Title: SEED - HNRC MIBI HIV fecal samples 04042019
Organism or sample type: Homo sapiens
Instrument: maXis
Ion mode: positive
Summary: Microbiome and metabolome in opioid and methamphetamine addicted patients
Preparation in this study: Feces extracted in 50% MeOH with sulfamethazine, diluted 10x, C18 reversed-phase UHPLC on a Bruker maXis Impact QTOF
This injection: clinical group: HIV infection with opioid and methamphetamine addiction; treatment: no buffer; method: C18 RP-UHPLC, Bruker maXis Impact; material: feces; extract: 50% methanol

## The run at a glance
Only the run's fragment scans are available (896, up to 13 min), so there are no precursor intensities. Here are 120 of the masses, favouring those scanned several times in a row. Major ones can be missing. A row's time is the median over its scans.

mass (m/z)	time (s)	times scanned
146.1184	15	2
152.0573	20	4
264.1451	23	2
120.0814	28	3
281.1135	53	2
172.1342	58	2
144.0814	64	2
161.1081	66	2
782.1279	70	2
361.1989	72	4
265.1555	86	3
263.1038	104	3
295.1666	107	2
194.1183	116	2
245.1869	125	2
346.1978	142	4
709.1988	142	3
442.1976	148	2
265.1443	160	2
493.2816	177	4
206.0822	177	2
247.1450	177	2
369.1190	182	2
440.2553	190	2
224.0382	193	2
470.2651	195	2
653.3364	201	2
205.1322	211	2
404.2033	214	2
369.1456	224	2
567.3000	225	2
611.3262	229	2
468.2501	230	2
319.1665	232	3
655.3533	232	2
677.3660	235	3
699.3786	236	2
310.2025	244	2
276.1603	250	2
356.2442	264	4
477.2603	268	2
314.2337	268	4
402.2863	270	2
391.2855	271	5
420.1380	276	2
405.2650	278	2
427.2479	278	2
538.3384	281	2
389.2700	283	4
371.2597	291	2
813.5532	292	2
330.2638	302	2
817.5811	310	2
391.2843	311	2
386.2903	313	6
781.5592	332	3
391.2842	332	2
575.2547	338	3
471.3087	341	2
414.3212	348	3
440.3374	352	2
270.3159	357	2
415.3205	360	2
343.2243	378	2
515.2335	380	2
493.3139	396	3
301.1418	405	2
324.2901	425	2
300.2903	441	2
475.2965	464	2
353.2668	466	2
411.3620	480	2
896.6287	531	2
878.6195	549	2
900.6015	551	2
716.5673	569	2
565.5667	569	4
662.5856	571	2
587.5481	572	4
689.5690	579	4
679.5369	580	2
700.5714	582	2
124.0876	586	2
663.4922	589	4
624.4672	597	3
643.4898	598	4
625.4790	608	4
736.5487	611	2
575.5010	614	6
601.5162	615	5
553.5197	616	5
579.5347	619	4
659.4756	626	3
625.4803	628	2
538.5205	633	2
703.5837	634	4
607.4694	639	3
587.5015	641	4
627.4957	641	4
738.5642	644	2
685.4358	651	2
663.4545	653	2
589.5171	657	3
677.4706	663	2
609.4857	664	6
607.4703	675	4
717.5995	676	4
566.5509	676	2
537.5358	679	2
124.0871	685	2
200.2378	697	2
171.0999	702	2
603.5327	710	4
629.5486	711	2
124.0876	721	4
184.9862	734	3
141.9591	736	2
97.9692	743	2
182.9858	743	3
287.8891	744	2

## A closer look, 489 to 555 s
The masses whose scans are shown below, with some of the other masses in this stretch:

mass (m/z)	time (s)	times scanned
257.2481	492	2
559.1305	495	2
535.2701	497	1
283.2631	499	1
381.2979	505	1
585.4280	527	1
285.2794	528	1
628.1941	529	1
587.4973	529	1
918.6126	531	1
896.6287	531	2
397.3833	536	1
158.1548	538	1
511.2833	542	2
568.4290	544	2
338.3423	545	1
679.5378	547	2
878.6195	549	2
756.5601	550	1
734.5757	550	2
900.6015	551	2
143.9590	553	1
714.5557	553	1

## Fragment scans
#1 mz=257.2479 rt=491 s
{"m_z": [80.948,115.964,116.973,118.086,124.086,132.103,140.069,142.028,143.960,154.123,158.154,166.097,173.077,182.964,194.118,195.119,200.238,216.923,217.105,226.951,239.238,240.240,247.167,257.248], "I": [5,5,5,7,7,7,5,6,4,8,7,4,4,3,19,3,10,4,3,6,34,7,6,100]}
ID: Losses from the precursor: H2O to 239.238. No confident formula. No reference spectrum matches.

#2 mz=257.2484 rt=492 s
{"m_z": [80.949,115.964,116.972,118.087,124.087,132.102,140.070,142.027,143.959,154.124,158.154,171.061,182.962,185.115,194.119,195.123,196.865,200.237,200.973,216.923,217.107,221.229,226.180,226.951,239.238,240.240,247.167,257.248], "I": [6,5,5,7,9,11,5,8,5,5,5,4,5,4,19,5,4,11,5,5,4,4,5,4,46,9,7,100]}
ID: Ion formula probably C16H33O2+. Possibly formed in the source.

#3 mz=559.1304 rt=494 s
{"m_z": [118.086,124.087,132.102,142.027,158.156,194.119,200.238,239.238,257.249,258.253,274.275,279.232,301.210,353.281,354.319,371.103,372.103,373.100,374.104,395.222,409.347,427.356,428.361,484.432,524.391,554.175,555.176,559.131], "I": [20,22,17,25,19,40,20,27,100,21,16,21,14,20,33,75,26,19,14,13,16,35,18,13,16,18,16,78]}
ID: Likely siloxane background ion. A better scan would help confirm this. (p = 0.93)

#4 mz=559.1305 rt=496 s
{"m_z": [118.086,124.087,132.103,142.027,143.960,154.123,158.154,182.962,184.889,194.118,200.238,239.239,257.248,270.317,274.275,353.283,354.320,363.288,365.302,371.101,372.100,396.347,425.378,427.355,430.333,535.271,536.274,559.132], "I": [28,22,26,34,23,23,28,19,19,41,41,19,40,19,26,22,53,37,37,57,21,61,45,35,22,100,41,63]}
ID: Likely siloxane background ion. A better scan would help confirm this. (p = 0.93)

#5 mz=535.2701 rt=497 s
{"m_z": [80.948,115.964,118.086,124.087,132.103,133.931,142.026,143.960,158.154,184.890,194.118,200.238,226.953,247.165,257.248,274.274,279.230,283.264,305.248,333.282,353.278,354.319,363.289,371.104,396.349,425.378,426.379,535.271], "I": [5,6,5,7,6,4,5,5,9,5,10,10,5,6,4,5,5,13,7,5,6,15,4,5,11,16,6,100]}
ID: By mass alone: 118.086 C5H12NO2+. No confident formula. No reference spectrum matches.

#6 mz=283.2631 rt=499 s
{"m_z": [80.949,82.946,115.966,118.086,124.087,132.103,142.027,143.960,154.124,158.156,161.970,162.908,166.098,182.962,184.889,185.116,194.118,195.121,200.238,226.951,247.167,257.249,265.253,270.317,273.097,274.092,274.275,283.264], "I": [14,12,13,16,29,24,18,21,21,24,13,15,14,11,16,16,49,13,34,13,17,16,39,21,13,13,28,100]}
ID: Ion formula probably C18H35O2+. Some main peaks are unassigned, so the spectrum may be mixed.

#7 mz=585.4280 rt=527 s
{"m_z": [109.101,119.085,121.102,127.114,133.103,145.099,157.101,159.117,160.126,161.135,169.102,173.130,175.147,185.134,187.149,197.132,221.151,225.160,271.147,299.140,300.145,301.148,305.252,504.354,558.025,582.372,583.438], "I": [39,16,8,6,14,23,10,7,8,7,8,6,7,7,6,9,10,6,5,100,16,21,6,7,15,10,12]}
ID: Ion formula probably C40H57O3+. A better scan would help confirm this.

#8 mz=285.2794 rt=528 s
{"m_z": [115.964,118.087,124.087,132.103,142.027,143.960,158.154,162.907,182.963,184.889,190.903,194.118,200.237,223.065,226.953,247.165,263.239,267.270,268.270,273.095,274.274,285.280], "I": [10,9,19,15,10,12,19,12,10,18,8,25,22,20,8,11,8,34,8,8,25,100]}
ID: Ion formula probably C18H37O2+. Some main peaks are unassigned, so the spectrum may be mixed.

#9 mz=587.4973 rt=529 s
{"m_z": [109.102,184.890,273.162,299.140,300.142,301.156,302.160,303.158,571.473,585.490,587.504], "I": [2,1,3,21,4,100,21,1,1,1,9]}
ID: Candidate ion formulas, none certain: C33H67N2O6+ 0.21. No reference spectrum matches.

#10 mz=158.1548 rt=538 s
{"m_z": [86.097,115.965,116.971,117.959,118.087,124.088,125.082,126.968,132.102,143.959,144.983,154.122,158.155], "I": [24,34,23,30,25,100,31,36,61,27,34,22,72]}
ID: By mass alone: 86.097 C5H12N+. Possible markers: 86.097 (leucine or isoleucine immonium). No confident formula. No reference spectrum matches.

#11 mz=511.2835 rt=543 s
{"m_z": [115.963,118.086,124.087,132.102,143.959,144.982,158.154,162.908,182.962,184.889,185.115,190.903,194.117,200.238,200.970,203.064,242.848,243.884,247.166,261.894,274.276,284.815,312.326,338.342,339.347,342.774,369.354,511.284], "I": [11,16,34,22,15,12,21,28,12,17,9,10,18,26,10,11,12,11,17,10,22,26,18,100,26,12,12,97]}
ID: By mass alone: 118.086 C5H12NO2+. No confident formula. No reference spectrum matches.

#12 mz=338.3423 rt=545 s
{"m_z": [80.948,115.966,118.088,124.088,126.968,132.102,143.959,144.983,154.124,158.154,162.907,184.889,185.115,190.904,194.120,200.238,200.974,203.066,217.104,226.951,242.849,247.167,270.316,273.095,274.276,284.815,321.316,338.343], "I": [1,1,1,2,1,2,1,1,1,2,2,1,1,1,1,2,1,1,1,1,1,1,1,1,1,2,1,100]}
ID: Ion formula probably C22H44NO+.

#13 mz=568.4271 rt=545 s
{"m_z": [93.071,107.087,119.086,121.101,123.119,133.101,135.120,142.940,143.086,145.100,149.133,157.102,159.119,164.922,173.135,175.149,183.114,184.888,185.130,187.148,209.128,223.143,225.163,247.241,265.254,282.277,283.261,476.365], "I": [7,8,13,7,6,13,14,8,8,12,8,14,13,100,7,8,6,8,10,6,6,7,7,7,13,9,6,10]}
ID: By mass alone: 157.102 C12H13+, 149.133 C11H17+, 123.119 C9H15+, 107.087 C8H11+, 93.071 C7H9+. No confident formula. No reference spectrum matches.

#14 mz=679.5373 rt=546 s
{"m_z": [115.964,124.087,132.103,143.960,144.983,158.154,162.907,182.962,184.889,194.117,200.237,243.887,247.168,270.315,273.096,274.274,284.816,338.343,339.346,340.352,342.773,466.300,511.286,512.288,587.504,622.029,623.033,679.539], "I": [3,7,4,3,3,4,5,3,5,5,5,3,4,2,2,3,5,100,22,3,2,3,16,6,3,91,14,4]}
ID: The ion is C36H76N2O7P+. A better scan would help confirm this. Some main peaks are unassigned, so the spectrum may be mixed.

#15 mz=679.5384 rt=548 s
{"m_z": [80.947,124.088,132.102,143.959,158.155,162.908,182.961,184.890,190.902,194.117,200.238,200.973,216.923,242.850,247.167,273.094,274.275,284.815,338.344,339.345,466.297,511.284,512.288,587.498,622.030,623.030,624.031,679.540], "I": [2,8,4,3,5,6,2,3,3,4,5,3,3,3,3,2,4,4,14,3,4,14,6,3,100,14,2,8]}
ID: The ion is C36H76N2O7P+. A better scan would help confirm this. Some main peaks are unassigned, so the spectrum may be mixed.

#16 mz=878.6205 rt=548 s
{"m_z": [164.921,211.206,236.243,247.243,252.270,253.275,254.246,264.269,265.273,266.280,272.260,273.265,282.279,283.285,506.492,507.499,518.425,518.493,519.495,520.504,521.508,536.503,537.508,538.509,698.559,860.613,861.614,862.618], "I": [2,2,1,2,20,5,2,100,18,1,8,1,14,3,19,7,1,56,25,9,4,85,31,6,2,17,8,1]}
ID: A weak lead: Hex2Cer 34:1;O3, C46H87NO14, [M+H]+. (p = 0.89).
Annotated peaks:
- 860.613 C46H86NO13+ (H2O lost)
- 536.503 C34H66NO3+
- 518.493 C34H64NO2+
- 506.492 C33H64NO2+
- 282.279 C18H36NO+
- 272.260 C16H34NO2+
- 264.269 C18H34N+
- 252.270 C17H34N+

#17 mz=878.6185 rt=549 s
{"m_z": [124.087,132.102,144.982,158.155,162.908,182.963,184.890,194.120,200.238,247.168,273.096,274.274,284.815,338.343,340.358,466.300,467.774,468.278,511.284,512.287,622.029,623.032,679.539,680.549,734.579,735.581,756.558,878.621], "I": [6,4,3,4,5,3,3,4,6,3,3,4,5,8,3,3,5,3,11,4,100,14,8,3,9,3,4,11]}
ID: The ion is C46H88NO14+. A better scan would help confirm this. Some main peaks are unassigned, so the spectrum may be mixed.

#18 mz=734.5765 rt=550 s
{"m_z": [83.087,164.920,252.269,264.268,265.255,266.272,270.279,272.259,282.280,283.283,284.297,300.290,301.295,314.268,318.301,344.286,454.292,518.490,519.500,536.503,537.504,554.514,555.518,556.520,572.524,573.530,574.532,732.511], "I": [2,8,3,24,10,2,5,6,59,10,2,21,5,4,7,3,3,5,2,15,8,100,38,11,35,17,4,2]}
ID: Likely formula C40H79NO10 ([M+H]+, ion C40H80NO10+). (p = 0.99). Likely class: Sphingolipids.
Annotated peaks:
- 573.530 C38H69O3+
- 572.524 C34H70NO5+
- 554.514 C34H68NO4+
- 537.504 C38H65O+
- 536.503 C34H66NO3+
- 318.301 C18H40NO3+
- 300.290 C18H38NO2+
- 282.280 C18H36NO+
- 272.259 C16H34NO2+
- 270.279 C17H36NO+
- 265.255 C18H33O+
- 264.268 C18H34N+

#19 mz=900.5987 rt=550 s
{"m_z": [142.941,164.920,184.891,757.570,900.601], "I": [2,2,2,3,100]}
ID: Comes out with scan 16, and the two masses fit one molecule, C46H87NO14, as [M+H]+ there and [M+Na]+ here. The ion is then C46H87NNaO14+.

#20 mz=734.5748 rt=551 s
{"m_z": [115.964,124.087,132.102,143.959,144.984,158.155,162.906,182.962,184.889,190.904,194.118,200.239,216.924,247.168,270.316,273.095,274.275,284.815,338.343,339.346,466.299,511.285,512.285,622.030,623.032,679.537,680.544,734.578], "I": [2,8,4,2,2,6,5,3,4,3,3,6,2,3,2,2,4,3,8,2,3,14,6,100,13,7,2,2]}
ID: The ion is C40H80NO10+. A better scan would help confirm this. Some main peaks are unassigned, so the spectrum may be mixed.

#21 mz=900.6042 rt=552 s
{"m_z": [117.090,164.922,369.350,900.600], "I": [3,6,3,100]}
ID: Appears at about the same time as scan 16, and together they fit one molecule, C46H87NO14, as [M+H]+ there and [M+Na]+ here. So this ion is probably C46H87NNaO14+.

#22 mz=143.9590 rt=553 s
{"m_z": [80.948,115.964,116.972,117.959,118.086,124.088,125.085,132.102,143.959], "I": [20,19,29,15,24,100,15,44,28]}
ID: Losses from the precursor: CO to 115.964. No confident formula. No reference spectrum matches.

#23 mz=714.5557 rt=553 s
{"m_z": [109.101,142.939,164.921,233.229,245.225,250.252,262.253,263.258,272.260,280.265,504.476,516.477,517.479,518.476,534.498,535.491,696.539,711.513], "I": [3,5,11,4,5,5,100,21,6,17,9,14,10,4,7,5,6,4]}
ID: A weak lead: HexCer 34:2;O3, C40H75NO9, [M+H]+. (p = 0.52).
Annotated peaks:
- 696.539 C40H74NO8+ (H2O lost)
- 535.491 C38H63O+
- 517.479 C38H61+
- 516.477 C34H62NO2+
- 504.476 C33H62NO2+
- 280.265 C18H34NO+
- 272.260 C16H34NO2+
- 262.253 C18H32N+
- 250.252 C17H32N+

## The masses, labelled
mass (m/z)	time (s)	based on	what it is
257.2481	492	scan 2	tentatively C16H33O2+
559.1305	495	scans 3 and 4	probably a siloxane background ion
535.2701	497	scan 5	no label
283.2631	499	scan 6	tentatively C18H35O2+ (the spectrum may be mixed)
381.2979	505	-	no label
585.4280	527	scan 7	tentatively C40H57O3+
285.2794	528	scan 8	tentatively C18H37O2+ (the spectrum may be mixed)
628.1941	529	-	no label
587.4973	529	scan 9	no label
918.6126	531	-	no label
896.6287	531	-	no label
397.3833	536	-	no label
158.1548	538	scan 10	no label
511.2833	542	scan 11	no label
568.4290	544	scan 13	no label
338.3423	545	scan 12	tentatively C22H44NO+
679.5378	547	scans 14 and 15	probably C36H76N2O7P+ (the spectrum may be mixed)
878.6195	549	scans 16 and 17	tentatively Hex2Cer 34:1;O3, C46H87NO14 [M+H]+
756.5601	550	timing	probably [M+Na]+ of the molecule that gives 734.5757 (C40H79NO10)
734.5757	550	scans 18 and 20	probably C40H79NO10 [M+H]+
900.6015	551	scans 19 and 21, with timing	probably [M+Na]+ of the molecule that gives 878.6195 (tentatively Hex2Cer 34:1;O3)
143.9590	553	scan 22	no label
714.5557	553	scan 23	tentatively HexCer 34:2;O3, C40H75NO9 [M+H]+

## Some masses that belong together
- At 549 s, 2 masses probably come from one molecule, tentatively Hex2Cer 34:1;O3 (C46H87NO14): 878.6195 [M+H]+ and 900.6015 [M+Na]+.
- At 550 s, 2 masses probably come from one molecule, C40H79NO10: 734.5757 [M+H]+ and 756.5601 [M+Na]+.